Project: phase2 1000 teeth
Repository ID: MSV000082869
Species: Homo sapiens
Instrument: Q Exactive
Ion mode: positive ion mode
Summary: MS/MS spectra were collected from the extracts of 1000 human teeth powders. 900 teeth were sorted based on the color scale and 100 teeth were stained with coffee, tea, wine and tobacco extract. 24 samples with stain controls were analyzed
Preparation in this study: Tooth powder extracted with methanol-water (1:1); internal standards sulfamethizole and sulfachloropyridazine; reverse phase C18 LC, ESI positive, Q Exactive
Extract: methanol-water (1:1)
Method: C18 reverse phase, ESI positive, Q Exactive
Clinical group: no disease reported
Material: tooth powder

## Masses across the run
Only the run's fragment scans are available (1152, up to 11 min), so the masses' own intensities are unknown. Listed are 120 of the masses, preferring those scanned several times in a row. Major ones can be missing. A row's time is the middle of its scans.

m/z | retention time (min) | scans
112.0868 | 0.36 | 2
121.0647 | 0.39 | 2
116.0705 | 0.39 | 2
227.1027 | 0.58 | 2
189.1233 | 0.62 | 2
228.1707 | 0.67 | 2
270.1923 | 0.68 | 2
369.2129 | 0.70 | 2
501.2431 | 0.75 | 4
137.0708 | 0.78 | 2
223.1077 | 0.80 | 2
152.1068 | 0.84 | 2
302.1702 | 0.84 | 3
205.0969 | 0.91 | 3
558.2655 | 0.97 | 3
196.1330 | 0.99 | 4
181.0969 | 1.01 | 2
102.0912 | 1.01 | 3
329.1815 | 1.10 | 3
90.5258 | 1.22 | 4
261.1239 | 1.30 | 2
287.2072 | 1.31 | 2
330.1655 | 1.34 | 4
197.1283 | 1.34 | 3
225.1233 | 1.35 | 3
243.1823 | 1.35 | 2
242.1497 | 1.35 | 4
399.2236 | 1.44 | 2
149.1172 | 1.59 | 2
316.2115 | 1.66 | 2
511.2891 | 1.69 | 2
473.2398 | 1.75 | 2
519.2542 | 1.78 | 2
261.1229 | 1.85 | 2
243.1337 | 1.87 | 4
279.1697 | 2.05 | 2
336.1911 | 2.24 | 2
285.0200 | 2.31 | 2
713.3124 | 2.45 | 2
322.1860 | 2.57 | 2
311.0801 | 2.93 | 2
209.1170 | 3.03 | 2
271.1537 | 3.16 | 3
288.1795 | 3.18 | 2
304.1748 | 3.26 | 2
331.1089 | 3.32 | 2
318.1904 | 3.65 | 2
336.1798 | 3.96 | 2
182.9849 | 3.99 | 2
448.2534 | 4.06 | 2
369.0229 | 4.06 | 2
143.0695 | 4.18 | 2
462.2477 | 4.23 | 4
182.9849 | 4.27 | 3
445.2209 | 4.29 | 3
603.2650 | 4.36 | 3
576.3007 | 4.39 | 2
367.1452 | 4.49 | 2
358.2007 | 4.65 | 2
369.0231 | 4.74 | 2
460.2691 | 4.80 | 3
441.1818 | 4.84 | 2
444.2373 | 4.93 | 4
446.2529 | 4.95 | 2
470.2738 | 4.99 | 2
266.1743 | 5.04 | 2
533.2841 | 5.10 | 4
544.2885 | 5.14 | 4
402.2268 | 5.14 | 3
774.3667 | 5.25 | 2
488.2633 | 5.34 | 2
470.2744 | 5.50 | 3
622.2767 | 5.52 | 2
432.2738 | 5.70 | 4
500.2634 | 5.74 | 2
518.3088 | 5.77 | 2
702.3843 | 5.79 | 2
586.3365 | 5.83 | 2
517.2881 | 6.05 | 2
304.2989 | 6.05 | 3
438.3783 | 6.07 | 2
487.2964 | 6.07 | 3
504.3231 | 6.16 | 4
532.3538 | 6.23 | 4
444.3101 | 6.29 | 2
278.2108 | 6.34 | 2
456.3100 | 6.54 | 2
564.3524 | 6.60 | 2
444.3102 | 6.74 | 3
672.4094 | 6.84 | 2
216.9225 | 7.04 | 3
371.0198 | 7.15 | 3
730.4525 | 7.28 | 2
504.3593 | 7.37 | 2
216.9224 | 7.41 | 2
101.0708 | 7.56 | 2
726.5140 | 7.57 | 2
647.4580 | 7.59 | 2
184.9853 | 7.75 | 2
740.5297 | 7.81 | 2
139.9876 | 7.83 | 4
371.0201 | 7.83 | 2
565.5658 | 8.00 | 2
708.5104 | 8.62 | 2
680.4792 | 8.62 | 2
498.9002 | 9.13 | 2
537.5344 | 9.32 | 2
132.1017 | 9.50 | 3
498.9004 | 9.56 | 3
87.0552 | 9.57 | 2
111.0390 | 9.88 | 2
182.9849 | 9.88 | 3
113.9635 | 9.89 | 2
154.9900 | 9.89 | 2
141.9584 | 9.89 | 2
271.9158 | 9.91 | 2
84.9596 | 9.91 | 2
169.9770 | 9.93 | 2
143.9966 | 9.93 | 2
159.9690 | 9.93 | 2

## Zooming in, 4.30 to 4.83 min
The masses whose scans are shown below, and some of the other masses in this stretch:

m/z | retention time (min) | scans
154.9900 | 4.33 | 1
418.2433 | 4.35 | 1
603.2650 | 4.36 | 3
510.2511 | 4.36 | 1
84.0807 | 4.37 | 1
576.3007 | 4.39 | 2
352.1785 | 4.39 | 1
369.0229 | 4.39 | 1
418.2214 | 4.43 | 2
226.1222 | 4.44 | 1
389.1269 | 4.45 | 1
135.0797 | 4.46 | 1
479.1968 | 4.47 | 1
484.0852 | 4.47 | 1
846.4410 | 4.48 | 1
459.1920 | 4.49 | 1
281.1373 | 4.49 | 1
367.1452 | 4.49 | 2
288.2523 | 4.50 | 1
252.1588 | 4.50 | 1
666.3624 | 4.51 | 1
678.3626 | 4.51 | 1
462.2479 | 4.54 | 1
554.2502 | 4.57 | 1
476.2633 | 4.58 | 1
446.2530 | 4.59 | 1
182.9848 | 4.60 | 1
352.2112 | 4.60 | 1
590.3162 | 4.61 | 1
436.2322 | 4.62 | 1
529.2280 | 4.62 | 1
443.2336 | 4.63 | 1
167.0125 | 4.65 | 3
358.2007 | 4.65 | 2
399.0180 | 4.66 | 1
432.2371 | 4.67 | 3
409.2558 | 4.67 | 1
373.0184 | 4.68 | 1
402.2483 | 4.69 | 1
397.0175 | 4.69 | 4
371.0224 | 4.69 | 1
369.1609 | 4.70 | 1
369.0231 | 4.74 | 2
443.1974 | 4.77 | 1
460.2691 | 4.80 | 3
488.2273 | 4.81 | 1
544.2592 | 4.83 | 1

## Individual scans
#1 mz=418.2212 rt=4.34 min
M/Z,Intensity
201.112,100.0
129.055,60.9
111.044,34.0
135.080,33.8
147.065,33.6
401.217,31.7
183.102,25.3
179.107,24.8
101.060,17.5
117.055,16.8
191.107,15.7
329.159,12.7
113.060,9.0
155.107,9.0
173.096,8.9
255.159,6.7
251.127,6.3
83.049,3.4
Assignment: C23H32NO6+; most likely C23H28O6 as [M+NH4]+. No structure assigned. Confidence 0.97. Class: Benzene and substituted derivatives.

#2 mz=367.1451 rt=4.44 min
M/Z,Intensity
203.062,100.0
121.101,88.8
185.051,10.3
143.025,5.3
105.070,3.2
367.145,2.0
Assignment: By mass alone: 121.101 C9H13+. Formula candidates: C21H20FN2O3+, score 0.60. If right, neutral C21H19FN2O3, [M+H]+. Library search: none.

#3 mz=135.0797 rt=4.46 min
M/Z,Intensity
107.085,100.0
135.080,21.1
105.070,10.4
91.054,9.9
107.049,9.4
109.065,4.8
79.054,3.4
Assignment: The ion is C9H11O+. Confidence 1.00. Class: Benzene and substituted derivatives. Possibly formed in the source.

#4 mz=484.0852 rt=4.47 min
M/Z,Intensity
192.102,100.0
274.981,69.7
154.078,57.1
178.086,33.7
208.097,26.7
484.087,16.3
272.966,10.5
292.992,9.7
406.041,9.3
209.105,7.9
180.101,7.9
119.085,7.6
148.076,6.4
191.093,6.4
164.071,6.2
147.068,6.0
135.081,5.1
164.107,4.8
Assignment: By mass alone: 135.081 C9H11O+, 119.085 C9H11+. No formula scored well. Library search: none.

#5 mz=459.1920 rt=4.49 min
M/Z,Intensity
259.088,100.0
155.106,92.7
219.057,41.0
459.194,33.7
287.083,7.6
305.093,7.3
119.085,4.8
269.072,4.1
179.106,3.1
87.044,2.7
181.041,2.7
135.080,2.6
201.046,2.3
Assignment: Formula candidates: C25H32O6P+, score 0.54. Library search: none.

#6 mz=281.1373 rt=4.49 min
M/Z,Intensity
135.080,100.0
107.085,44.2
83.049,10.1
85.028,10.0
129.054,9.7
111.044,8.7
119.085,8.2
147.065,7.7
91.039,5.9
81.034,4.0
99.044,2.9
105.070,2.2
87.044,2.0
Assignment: The ion is C15H21O5+. Confidence 0.99.
Ranked candidates for C15H22O6 [M+H-H2O]+: Cc1ccc(C2OC(CO)C(O)C(C(O)CO)O2)cc1C 9%; Cc1ccc(C2OCC(O)C(C(O)C(O)CO)O2)c(C)c1 5%; none of these 86%

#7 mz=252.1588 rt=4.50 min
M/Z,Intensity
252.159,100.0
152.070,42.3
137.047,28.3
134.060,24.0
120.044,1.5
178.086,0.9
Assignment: The ion is C14H22NO3+. Confidence 1.00. Class: Benzene and substituted derivatives.

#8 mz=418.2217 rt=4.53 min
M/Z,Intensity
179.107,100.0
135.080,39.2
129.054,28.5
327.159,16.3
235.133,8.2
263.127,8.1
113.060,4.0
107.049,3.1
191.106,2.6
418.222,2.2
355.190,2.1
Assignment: C23H32NO6+; most likely C23H28O6 as [M+NH4]+. No structure assigned. Confidence 0.99. Class: Benzene and substituted derivatives.

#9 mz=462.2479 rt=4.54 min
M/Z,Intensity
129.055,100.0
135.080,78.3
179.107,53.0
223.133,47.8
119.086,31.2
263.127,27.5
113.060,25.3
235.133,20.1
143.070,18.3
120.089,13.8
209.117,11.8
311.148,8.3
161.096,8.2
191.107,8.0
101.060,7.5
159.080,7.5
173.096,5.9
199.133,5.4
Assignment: C25H36NO7+; most likely C25H32O7 as [M+NH4]+. No structure assigned. Confidence 0.97. Class: Benzene and substituted derivatives.

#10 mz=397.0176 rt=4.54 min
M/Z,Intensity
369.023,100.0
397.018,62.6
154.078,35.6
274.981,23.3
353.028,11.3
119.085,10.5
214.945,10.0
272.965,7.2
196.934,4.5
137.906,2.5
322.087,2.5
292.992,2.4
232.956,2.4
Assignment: Precursor loses CO to 369.023, CO2 to 353.028. By mass alone: 119.085 C9H11+. Formula candidates: C19H14BrN2O3+, score 0.14. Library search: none.

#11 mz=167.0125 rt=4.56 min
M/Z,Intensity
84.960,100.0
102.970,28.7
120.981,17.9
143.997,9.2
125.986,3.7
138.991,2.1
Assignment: Reads as inorganic or metal-containing ion. Confidence 0.80.

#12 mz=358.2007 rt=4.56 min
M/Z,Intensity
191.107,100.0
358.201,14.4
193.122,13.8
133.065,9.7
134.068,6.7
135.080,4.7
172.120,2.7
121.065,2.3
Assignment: [M+NH4]+ of C21H24O4, probably Bisphenol A diglycidyl ether, CC(C)(c1ccc(OCC2CO2)cc1)c1ccc(OCC2CO2)cc1. Confidence 0.83. Class: Benzene and substituted derivatives.
Ranked candidates for C21H24O4 [M+NH4]+: Bisphenol A diglycidyl ether, CC(C)(c1ccc(OCC2CO2)cc1)c1ccc(OCC2CO2)cc1 83%; none of these 17%

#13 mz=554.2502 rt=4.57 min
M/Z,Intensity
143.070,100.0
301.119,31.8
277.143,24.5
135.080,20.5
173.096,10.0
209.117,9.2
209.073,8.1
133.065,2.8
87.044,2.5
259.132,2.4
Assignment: C28H41ClNO8+; most likely C28H37ClO8 as [M+NH4]+. No structure assigned. Confidence 0.96. Class: Benzene and substituted derivatives.

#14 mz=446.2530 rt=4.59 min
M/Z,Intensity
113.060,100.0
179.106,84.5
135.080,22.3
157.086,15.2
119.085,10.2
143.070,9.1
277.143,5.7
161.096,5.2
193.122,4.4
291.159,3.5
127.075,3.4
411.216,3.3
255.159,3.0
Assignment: C25H36NO6+; most likely C25H32O6 as [M+NH4]+. No structure assigned. Confidence 0.96. Class: Benzene and substituted derivatives.
Ranked candidates for C25H32O6 [M+NH4]+: C=C(C)C(=O)OCCOCCOc1ccc(C(C)(C)c2ccc(OCCO)cc2)cc1 46%; none of these 54%

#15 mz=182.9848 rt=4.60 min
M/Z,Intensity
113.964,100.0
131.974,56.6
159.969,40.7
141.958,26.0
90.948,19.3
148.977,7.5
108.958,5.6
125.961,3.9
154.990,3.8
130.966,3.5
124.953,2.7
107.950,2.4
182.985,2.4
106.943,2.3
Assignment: Reads as iron adduct ion (FeC5H7N2O2+). Confidence 0.91.

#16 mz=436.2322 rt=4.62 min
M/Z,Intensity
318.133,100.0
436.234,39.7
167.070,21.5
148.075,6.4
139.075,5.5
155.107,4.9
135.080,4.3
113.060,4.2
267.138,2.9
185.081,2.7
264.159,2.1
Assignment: Tentative composition C23H34NO7+. Confidence 0.80.

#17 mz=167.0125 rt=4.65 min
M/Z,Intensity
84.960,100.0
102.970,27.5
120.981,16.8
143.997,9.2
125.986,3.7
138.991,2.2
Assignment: Reads as inorganic or metal-containing ion. Confidence 0.80.

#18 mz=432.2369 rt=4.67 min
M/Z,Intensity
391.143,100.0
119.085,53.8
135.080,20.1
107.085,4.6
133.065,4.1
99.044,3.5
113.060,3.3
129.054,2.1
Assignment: The ion is C24H34NO6+. Much of the strong signal is not assigned to this ion.

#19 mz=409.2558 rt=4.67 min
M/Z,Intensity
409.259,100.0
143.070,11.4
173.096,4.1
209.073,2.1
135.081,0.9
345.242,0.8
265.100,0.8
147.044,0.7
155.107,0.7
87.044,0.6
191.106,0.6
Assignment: By mass alone: 155.107 C9H15O2+, 143.070 C7H11O3+, 135.081 C9H11O+, 87.044 C4H7O2+. Formula candidates: C23H37O6+, score 0.14. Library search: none.

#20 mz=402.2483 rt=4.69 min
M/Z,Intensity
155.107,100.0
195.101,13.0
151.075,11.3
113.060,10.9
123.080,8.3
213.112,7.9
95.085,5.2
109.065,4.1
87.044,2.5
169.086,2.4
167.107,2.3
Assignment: C20H36NO7+; most likely C20H32O7 as [M+NH4]+. No structure assigned. Confidence 0.99.
Ranked candidates for C20H32O7 [M+NH4]+: mbas#3, CC=C(C)C(=O)OC1CC(O)C(OC(C)CCCCC=CC(=O)O)OC1C 8%; CCCCC(O)C=CC(=O)OC1C(C)OC2(CO)CC(C)C(=O)OC2C1C 4%; none of these 88%

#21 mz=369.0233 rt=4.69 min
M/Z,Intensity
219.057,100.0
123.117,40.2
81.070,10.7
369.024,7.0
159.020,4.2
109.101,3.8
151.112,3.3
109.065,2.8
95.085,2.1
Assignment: Reads as inorganic or metal-containing ion. A better scan would help confirm this. Confidence 0.78.

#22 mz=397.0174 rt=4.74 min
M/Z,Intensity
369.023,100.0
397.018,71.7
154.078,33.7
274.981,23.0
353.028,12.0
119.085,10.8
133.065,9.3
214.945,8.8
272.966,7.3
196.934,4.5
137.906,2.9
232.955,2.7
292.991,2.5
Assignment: Precursor loses CO to 369.023, CO2 to 353.028. By mass alone: 119.085 C9H11+. Formula candidates: C19H14BrN2O3+, score 0.13. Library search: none.

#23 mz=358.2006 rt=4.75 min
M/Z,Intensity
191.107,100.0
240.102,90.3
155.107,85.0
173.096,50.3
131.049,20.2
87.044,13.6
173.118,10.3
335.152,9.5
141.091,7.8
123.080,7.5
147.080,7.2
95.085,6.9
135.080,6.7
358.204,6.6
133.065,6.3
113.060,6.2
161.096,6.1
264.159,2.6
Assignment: The ion is C21H28NO4+. Confidence 1.00. Class: Benzene and substituted derivatives.

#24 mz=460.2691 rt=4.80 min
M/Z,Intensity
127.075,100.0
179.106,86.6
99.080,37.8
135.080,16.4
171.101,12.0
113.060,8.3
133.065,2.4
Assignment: C26H38NO6+; most likely C26H34O6 as [M+NH4]+. No structure assigned. Confidence 0.97. Class: Benzene and substituted derivatives.
Ranked candidates for C26H34O6 [M+NH4]+: CC(=O)CCCCC(=O)OCCOc1ccc(C(C)(C)c2ccc(OCCO)cc2)cc1 (in silico) 15%; none of these 85%

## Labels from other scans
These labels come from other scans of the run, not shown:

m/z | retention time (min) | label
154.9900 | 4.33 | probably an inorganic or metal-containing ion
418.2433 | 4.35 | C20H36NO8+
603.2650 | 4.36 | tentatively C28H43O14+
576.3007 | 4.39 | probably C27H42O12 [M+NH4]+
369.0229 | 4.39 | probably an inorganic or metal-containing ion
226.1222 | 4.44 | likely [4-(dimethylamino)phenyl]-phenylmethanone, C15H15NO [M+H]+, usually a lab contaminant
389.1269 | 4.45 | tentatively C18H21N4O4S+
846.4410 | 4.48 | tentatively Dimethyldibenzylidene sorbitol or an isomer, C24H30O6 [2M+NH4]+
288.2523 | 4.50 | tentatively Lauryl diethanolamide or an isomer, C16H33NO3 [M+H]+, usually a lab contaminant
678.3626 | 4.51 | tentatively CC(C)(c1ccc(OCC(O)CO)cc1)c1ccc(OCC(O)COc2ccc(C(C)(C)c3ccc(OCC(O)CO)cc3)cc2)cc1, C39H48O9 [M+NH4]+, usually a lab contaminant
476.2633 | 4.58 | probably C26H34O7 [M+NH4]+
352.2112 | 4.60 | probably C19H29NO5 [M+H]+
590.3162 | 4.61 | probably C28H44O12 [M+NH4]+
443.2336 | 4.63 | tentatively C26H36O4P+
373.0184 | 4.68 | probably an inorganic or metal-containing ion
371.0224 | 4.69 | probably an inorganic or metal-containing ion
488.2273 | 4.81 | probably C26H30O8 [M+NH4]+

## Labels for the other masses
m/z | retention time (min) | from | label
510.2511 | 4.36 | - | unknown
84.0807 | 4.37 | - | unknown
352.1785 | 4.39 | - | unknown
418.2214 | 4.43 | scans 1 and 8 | probably C23H28O6 [M+NH4]+
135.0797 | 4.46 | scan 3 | C9H11O+
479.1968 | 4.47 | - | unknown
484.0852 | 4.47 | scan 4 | unknown
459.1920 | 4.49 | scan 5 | unknown
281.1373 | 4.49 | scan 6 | C15H21O5+
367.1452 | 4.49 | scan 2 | unknown
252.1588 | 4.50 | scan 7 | C14H22NO3+
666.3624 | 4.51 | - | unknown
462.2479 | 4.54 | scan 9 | probably C25H32O7 [M+NH4]+
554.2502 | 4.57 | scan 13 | probably C28H37ClO8 [M+NH4]+
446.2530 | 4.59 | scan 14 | probably C25H32O6 [M+NH4]+
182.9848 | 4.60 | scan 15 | probably an iron adduct ion
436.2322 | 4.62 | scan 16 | tentatively C23H34NO7+
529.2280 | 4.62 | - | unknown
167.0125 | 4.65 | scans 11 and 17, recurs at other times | probably an inorganic or metal-containing ion (perhaps background, or a peak's tail)
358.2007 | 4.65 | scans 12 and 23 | likely Bisphenol A diglycidyl ether, C21H24O4 [M+NH4]+, usually a lab contaminant
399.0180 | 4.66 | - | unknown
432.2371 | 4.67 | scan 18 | probably C24H34NO6+ (the spectrum may be mixed)
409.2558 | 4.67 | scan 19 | unknown
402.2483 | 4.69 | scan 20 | probably C20H32O7 [M+NH4]+
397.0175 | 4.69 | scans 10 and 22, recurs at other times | unknown (perhaps background, or a peak's tail)
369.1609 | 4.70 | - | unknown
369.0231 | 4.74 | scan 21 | probably an inorganic or metal-containing ion
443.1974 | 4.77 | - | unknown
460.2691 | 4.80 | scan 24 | probably C26H34O6 [M+NH4]+
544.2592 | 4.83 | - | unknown